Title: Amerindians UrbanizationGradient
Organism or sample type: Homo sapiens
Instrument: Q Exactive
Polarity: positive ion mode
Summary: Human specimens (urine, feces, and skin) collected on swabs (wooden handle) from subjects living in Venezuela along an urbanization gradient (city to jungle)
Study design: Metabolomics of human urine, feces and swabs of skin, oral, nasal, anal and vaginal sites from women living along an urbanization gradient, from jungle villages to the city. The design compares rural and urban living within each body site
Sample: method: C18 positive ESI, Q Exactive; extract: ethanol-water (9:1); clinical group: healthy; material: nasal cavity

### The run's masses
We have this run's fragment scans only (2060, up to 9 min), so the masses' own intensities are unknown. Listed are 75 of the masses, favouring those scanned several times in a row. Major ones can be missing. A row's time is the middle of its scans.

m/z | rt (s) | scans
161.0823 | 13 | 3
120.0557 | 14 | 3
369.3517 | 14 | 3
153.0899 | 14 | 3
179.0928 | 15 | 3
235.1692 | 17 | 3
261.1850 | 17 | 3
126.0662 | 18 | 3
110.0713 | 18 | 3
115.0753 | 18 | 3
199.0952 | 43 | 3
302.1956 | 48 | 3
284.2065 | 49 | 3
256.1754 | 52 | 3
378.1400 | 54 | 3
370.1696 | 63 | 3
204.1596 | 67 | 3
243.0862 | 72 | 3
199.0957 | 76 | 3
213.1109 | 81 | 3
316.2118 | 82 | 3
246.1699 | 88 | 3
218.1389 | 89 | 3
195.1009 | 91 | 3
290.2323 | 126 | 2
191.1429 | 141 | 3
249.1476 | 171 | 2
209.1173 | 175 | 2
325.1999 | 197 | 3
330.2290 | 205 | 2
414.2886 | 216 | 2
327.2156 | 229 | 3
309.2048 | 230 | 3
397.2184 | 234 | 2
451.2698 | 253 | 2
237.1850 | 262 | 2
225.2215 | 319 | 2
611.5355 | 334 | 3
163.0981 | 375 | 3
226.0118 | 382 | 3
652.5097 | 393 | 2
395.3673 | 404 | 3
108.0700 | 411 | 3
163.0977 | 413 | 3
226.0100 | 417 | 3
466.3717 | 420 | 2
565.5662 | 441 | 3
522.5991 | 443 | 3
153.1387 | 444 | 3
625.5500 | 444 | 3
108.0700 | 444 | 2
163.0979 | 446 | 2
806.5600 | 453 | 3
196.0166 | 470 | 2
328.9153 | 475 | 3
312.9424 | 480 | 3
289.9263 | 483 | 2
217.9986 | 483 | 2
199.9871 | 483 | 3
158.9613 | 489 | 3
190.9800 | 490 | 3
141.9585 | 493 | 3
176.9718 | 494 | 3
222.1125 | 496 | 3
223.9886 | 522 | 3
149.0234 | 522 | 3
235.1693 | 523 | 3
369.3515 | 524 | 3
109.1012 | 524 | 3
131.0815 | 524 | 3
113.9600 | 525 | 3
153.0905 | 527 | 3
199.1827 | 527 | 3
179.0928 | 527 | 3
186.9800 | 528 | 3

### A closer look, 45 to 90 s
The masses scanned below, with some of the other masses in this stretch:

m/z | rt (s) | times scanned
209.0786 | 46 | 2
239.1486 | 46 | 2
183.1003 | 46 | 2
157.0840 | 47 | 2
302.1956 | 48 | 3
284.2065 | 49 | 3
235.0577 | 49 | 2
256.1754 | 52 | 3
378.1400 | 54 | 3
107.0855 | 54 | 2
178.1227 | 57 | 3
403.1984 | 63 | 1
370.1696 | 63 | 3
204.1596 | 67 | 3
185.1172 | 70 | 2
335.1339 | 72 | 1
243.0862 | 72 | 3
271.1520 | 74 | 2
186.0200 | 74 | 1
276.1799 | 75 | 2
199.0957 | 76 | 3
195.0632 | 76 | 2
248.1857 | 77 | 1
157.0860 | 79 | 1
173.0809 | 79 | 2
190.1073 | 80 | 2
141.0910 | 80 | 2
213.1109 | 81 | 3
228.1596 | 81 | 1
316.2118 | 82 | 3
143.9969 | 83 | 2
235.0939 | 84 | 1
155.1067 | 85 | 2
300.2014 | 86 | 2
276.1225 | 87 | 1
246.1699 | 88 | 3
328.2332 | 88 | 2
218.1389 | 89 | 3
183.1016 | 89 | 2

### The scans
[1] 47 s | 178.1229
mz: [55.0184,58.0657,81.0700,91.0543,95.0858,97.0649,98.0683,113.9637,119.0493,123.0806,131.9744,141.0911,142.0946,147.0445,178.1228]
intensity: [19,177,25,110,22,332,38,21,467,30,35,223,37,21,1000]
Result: [M]+ of C11H16NO; best candidate, uncertain: trimethyl(phenacyl)azanium, C[N+](C)(C)CC(=O)c1ccccc1.
Possible structures for C11H16NO [M]+ (probability):
- trimethyl(phenacyl)azanium, C[N+](C)(C)CC(=O)c1ccccc1 0.69
- none of these 0.31
Assigned peaks:
- m/z 55.0184 C3H3O+
- m/z 58.0657 C3H8N+
- m/z 81.0700 C6H9+ loss of C5H7NO
- m/z 91.0543 C7H7+ loss of C4H9NO
- m/z 95.0858 C7H11+ loss of C4H5NO
- m/z 97.0649 C6H9O+ loss of C5H7N
- m/z 119.0493 C8H7O+ loss of C3H9N
- m/z 178.1228 precursor

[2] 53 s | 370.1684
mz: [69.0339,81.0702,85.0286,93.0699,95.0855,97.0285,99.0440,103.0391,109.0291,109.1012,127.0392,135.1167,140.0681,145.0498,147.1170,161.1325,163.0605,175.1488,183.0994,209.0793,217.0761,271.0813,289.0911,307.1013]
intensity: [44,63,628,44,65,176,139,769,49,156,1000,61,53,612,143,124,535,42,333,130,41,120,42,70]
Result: Likely formula C14H24O10 ([M+NH4]+, ion C14H28NO10+). Class: Saccharolipids.
Possible structures for C14H24O10 [M+NH4]+ (probability):
- CCOC1OC(COC(=O)CC(C)(O)CC(=O)O)C(O)C(O)C1O 0.23
- CCOC1OC(CO)C(OC(=O)CC(C)(O)CC(=O)O)C(O)C1O 0.07
- none of these 0.70
Assigned peaks:
- m/z 69.0339 C4H5O+
- m/z 81.0702 C6H9+
- m/z 85.0286 C4H5O2+
- m/z 93.0699 C7H9+
- m/z 95.0855 C7H11+
- m/z 97.0285 C5H5O2+
- m/z 99.0440 C5H7O2+
- m/z 103.0391 C4H7O3+
- m/z 109.0291 C6H5O2+
- m/z 109.1012 C8H13+
- m/z 127.0392 C6H7O3+
- m/z 135.1167 C10H15+
- m/z 145.0498 C6H9O4+
- m/z 147.1170 C11H15+
- m/z 161.1325 C12H17+
- m/z 163.0605 C6H11O5+
- m/z 175.1488 C13H19+
- m/z 271.0813 C12H15O7+
- m/z 289.0911 C12H17O8+
- m/z 307.1013 C12H19O9+

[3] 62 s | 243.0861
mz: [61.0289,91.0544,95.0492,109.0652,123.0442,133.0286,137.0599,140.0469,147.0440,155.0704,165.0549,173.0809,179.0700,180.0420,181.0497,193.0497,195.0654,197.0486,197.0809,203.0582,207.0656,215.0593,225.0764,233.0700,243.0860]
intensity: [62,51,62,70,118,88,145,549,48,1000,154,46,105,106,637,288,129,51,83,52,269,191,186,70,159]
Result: Likely formula C11H14O6 ([M+H]+, ion C11H15O6+). Class: Organooxygen compounds.
Possible structures for C11H14O6 [M+H]+ (probability):
- 2,3-dihydroxy-1-(4-hydroxy-3,5-dimethoxyphenyl)propan-1-one, COc1cc(C(=O)C(O)CO)cc(OC)c1O 0.48
- methyl 2-hydroxy-2-(4-hydroxy-3,5-dimethoxyphenyl)acetate, COC(=O)C(O)c1cc(OC)c(O)c(OC)c1 0.04
- none of these 0.48
Assigned peaks:
- m/z 61.0289 C2H5O2+
- m/z 91.0544 C7H7+
- m/z 95.0492 C6H7O+
- m/z 109.0652 C7H9O+
- m/z 123.0442 C7H7O2+
- m/z 133.0286 C8H5O2+
- m/z 137.0599 C8H9O2+
- m/z 140.0469 C7H8O3+•
- m/z 147.0440 C9H7O2+
- m/z 155.0704 C8H11O3+ loss of C3H4O3
- m/z 165.0549 C9H9O3+ loss of C2H6O3
- m/z 173.0809 C8H13O4+ loss of C3H2O2
- m/z 179.0700 C10H11O3+ loss of CH2O2 + H2O
- m/z 180.0420 C9H8O4+•
- m/z 181.0497 C9H9O4+ loss of C2H6O2
- m/z 193.0497 C10H9O4+
- m/z 195.0654 C10H11O4+ loss of CH4O2
- m/z 197.0809 C10H13O4+ loss of CH2O2
- m/z 207.0656 C11H11O4+ loss of 2 H2O
- m/z 225.0764 C11H13O5+ loss of H2O
- m/z 243.0860 precursor

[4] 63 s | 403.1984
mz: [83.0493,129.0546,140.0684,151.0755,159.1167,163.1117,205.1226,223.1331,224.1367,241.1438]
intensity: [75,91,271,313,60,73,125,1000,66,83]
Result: Likely formula C19H30O9 ([M+H]+, ion C19H31O9+).
Assigned peaks:
- m/z 83.0493 C5H7O+
- m/z 129.0546 C6H9O3+
- m/z 151.0755 C9H11O2+
- m/z 159.1167 C12H15+
- m/z 163.1117 C11H15O+
- m/z 205.1226 C13H17O2+
- m/z 223.1331 C13H19O3+
- m/z 241.1438 C13H21O4+

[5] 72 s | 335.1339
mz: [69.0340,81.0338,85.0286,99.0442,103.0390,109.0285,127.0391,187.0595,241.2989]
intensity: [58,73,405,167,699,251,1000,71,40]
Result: Ion formula C14H23O9+; adduct and structure open.
Assigned peaks:
- m/z 69.0340 C4H5O+
- m/z 81.0338 C5H5O+
- m/z 85.0286 C4H5O2+
- m/z 99.0442 C5H7O2+
- m/z 103.0390 C4H7O3+
- m/z 109.0285 C6H5O2+
- m/z 127.0391 C6H7O3+
- m/z 187.0595 C8H11O5+

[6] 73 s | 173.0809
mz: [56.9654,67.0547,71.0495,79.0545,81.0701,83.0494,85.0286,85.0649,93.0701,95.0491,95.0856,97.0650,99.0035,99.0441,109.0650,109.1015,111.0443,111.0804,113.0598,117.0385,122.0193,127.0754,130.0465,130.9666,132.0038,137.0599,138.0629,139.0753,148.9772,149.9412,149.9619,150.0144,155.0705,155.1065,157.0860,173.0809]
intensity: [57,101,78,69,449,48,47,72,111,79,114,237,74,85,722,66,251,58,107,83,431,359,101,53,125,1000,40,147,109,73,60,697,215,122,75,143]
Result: Ion formula C8H13O4+; adduct and structure open.
Assigned peaks:
- m/z 67.0547 C5H7+
- m/z 71.0495 C4H7O+
- m/z 79.0545 C6H7+ loss of C2H6O4
- m/z 81.0701 C6H9+ loss of C2H4O4
- m/z 83.0494 C5H7O+ loss of C3H6O3
- m/z 85.0286 C4H5O2+ loss of C4H8O2
- m/z 85.0649 C5H9O+ loss of C3H4O3
- m/z 93.0701 C7H9+ loss of CH4O4
- m/z 95.0491 C6H7O+ loss of C2H6O3
- m/z 95.0856 C7H11+ loss of CH2O4
- m/z 97.0650 C6H9O+ loss of C2H4O3
- m/z 99.0441 C5H7O2+ loss of C3H6O2
- m/z 109.0650 C7H9O+ loss of CH2O2 + H2O
- m/z 111.0443 C6H7O2+ loss of C2H6O2
- m/z 111.0804 C7H11O+ loss of CH2O3
- m/z 113.0598 C6H9O2+ loss of C2H4O2
- m/z 127.0754 C7H11O2+ loss of CH2O2
- m/z 137.0599 C8H9O2+ loss of 2 H2O
- m/z 155.0705 C8H11O3+ loss of H2O
- m/z 173.0809 precursor

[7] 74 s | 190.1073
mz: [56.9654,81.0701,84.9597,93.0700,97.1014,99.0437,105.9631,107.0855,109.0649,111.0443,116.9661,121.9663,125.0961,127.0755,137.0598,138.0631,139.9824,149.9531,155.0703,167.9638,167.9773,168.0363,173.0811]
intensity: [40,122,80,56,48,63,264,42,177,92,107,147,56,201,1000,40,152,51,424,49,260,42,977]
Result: Likely formula C8H12O4 ([M+NH4]+, ion C8H16NO4+).
Assigned peaks:
- m/z 81.0701 C6H9+
- m/z 93.0700 C7H9+
- m/z 97.1014 C7H13+ loss of CH3NO4
- m/z 99.0437 C5H7O2+ loss of C3H9NO2
- m/z 109.0649 C7H9O+
- m/z 111.0443 C6H7O2+
- m/z 127.0755 C7H11O2+ loss of CH5NO2
- m/z 137.0598 C8H9O2+ loss of 2 H2O + NH3
- m/z 155.0703 C8H11O3+ loss of H2O + NH3
- m/z 173.0811 C8H13O4+ loss of NH3

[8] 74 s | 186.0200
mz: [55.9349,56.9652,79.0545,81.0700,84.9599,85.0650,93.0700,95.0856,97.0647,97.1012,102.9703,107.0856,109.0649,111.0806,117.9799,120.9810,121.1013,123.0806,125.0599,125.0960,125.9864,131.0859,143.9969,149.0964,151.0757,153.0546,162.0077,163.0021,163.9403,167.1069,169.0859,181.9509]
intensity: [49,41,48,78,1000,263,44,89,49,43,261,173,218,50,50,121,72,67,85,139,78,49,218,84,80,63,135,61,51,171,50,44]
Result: Formula: undetermined. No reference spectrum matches.

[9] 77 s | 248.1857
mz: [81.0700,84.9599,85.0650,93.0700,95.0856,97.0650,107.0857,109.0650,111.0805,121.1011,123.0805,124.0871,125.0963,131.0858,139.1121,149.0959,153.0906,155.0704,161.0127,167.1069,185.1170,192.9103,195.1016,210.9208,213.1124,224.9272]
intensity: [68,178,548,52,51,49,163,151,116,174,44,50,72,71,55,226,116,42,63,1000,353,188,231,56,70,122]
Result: Likely formula C12H22O4 ([M+NH4]+, ion C12H26NO4+).
Assigned peaks:
- m/z 81.0700 C6H9+
- m/z 85.0650 C5H9O+
- m/z 93.0700 C7H9+
- m/z 95.0856 C7H11+
- m/z 97.0650 C6H9O+
- m/z 107.0857 C8H11+
- m/z 109.0650 C7H9O+
- m/z 111.0805 C7H11O+
- m/z 131.0858 C10H11+
- m/z 139.1121 C9H15O+
- m/z 149.0959 C10H13O+
- m/z 153.0906 C9H13O2+
- m/z 167.1069 C10H15O2+
- m/z 185.1170 C10H17O3+

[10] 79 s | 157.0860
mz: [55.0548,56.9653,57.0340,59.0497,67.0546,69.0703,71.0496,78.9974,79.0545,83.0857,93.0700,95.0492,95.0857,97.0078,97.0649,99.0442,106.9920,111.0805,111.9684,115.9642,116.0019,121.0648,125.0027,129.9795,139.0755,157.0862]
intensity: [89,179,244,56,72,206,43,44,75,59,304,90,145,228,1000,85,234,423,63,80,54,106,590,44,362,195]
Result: Likely formula C8H12O3 ([M+H]+, ion C8H13O3+).
Possible structures for C8H12O3 [M+H]+ (probability):
- 6-(2-oxopropyl)oxan-2-one, CC(=O)CC1CCCC(=O)O1 0.14
- 5-butanoyloxolan-2-one, CCCC(=O)C1CCC(=O)O1 0.08
- 3-(3-oxobutyl)oxolan-2-one, CC(=O)CCC1CCOC1=O 0.04
- none of these 0.74
Assigned peaks:
- m/z 55.0548 C4H7+
- m/z 57.0340 C3H5O+
- m/z 59.0497 C3H7O+ loss of C5H6O2
- m/z 67.0546 C5H7+ loss of C3H6O3
- m/z 69.0703 C5H9+ loss of C3H4O3
- m/z 71.0496 C4H7O+ loss of C4H6O2
- m/z 79.0545 C6H7+ loss of C2H6O3
- m/z 83.0857 C6H11+ loss of C2H2O3
- m/z 93.0700 C7H9+ loss of CH2O2 + H2O
- m/z 95.0492 C6H7O+ loss of C2H6O2
- m/z 95.0857 C7H11+ loss of CH2O3
- m/z 97.0649 C6H9O+ loss of C2H4O2
- m/z 99.0442 C5H7O2+ loss of C3H6O
- m/z 111.0805 C7H11O+ loss of CH2O2
- m/z 121.0648 C8H9O+ loss of 2 H2O
- m/z 139.0755 C8H11O2+ loss of H2O
- m/z 157.0862 precursor

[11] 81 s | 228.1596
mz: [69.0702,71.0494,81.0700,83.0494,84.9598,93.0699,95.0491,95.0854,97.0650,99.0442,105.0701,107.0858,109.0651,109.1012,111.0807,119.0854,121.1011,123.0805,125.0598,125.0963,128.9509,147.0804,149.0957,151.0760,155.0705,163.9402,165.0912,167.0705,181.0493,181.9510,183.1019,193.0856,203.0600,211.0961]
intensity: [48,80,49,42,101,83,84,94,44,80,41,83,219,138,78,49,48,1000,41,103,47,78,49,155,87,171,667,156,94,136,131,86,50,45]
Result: Likely formula C12H18O3 ([M+NH4]+, ion C12H22NO3+).
Assigned peaks:
- m/z 69.0702 C5H9+
- m/z 71.0494 C4H7O+
- m/z 81.0700 C6H9+
- m/z 83.0494 C5H7O+
- m/z 93.0699 C7H9+
- m/z 95.0491 C6H7O+
- m/z 95.0854 C7H11+
- m/z 97.0650 C6H9O+
- m/z 99.0442 C5H7O2+
- m/z 105.0701 C8H9+
- m/z 107.0858 C8H11+
- m/z 109.0651 C7H9O+
- m/z 109.1012 C8H13+
- m/z 111.0807 C7H11O+
- m/z 119.0854 C9H11+
- m/z 125.0598 C7H9O2+
- m/z 147.0804 C10H11O+
- m/z 149.0957 C10H13O+
- m/z 151.0760 C9H11O2+
- m/z 155.0705 C8H11O3+ loss of C4H11N
- m/z 165.0912 C10H13O2+
- m/z 183.1019 C10H15O3+ loss of C2H7N

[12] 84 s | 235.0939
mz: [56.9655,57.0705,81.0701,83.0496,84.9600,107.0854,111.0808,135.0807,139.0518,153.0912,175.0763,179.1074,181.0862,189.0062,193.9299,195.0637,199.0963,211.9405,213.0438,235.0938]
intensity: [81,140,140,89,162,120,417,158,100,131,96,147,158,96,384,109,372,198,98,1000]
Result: Best ion formula, uncertain: C11H16NaO4+.
Possible structures for C11H16O4 [M+Na]+ (probability):
- (3-methyl-6-oxo-9-oxabicyclo[3.3.1]nonan-2-yl) acetate, CC(=O)OC1C(C)CC2OC1CCC2=O 0.12
- CC(=O)C=CC(=CC(C)OC(C)=O)CO (in silico) 0.04
- none of these 0.84
Assigned peaks:
- m/z 57.0705 C4H9+
- m/z 81.0701 C6H9+
- m/z 83.0496 C5H7O+
- m/z 107.0854 C8H11+
- m/z 111.0808 C7H11O+
- m/z 135.0807 C9H11O+
- m/z 153.0912 C9H13O2+ loss of C2H3NaO2
- m/z 175.0763 C11H11O2+
- m/z 181.0862 C10H13O3+ loss of CH3NaO
- m/z 195.0637 C8H12NaO4+ loss of C3H4
- m/z 199.0963 C10H15O4+ loss of CHNa
- m/z 235.0938 precursor

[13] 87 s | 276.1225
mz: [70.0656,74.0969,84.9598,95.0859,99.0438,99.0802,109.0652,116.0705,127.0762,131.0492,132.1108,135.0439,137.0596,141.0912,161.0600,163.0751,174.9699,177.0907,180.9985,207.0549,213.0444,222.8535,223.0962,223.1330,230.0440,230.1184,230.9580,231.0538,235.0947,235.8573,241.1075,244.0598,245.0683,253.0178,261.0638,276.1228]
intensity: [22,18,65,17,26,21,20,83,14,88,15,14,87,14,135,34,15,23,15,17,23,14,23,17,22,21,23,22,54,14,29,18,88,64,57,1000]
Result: Best ion formula, uncertain: C15H18NO4+.
Assigned peaks:
- m/z 70.0656 C4H8N+
- m/z 74.0969 C4H12N+
- m/z 95.0859 C7H11+
- m/z 99.0438 C5H7O2+
- m/z 99.0802 C6H11O+
- m/z 109.0652 C7H9O+
- m/z 116.0705 C5H10NO2+
- m/z 127.0762 C7H11O2+
- m/z 131.0492 C9H7O+
- m/z 135.0439 C8H7O2+
- m/z 137.0596 C8H9O2+
- m/z 141.0912 C8H13O2+
- m/z 161.0600 C10H9O2+
- m/z 163.0751 C10H11O2+
- m/z 177.0907 C11H13O2+ loss of C4H5NO2
- m/z 223.0962 C12H15O4+ loss of C3H3N
- m/z 230.1184 C14H16NO2+ loss of CH2O2
- m/z 276.1228 precursor

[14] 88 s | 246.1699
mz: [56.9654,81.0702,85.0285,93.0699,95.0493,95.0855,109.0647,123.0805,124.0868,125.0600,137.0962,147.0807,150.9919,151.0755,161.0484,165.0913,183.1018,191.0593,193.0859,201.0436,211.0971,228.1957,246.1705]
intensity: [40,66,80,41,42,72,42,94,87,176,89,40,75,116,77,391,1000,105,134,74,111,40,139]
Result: Best ion formula, uncertain: C12H24NO4+.
Assigned peaks:
- m/z 81.0702 C6H9+
- m/z 85.0285 C4H5O2+
- m/z 93.0699 C7H9+
- m/z 95.0493 C6H7O+
- m/z 95.0855 C7H11+
- m/z 109.0647 C7H9O+
- m/z 125.0600 C7H9O2+
- m/z 137.0962 C9H13O+
- m/z 147.0807 C10H11O+
- m/z 151.0755 C9H11O2+
- m/z 165.0913 C10H13O2+
- m/z 183.1018 C10H15O3+
- m/z 246.1705 precursor

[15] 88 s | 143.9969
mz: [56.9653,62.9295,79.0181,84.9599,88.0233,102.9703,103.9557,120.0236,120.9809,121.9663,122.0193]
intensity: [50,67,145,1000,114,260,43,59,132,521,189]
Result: Likely inorganic or metal-containing ion.

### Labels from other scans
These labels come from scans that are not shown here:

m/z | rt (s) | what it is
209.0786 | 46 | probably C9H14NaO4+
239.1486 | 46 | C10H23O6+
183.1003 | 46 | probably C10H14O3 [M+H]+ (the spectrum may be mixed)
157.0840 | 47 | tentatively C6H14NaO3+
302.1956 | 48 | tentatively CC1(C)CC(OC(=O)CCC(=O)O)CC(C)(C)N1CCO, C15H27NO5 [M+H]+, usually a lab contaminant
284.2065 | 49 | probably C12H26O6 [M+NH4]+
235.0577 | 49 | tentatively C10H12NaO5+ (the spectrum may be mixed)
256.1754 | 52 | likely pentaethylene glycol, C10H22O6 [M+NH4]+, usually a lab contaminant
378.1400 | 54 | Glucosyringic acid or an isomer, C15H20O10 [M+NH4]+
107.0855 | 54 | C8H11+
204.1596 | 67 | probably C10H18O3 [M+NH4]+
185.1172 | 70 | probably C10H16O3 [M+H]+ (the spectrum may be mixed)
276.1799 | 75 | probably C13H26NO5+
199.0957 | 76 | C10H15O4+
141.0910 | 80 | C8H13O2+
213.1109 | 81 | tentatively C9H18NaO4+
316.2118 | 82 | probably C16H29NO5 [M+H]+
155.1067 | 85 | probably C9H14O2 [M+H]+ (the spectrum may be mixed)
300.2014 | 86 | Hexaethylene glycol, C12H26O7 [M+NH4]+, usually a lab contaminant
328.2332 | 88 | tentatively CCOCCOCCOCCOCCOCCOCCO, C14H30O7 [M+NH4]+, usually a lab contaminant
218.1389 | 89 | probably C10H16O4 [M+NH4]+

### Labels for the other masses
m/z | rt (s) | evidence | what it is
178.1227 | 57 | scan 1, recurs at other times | tentatively trimethyl(phenacyl)azanium, C11H16NO [M]+ (perhaps background, or a peak's tail)
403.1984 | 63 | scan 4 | probably C19H30O9 [M+H]+
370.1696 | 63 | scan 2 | probably C14H24O10 [M+NH4]+
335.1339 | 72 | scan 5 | C14H23O9+
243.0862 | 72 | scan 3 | probably C11H14O6 [M+H]+
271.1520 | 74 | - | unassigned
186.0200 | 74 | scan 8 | unassigned
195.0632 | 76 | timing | probably [M+Na]+ of the molecule that gives 190.1073 (C8H12O4)
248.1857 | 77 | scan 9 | probably C12H22O4 [M+NH4]+
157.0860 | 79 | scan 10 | probably C8H12O3 [M+H]+
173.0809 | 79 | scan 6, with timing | probably [M+H]+ of the molecule that gives 190.1073 (C8H12O4)
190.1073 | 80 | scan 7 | probably C8H12O4 [M+NH4]+
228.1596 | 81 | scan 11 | probably C12H18O3 [M+NH4]+
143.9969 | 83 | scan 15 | probably an inorganic or metal-containing ion
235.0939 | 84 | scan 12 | tentatively C11H16NaO4+
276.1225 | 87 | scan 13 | tentatively C15H18NO4+
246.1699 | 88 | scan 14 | tentatively C12H24NO4+
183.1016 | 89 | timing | probably [M+H-H2O]+ of the molecule that gives 218.1389 (C10H16O4)

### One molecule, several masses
- At 80 s, 3 masses probably come from one molecule, C8H12O4: 190.1073 [M+NH4]+, 173.0809 [M+H]+ and 195.0632 [M+Na]+.
- At 89 s, 2 masses probably come from one molecule, C10H16O4: 218.1389 [M+NH4]+ and 183.1016 [M+H-H2O]+.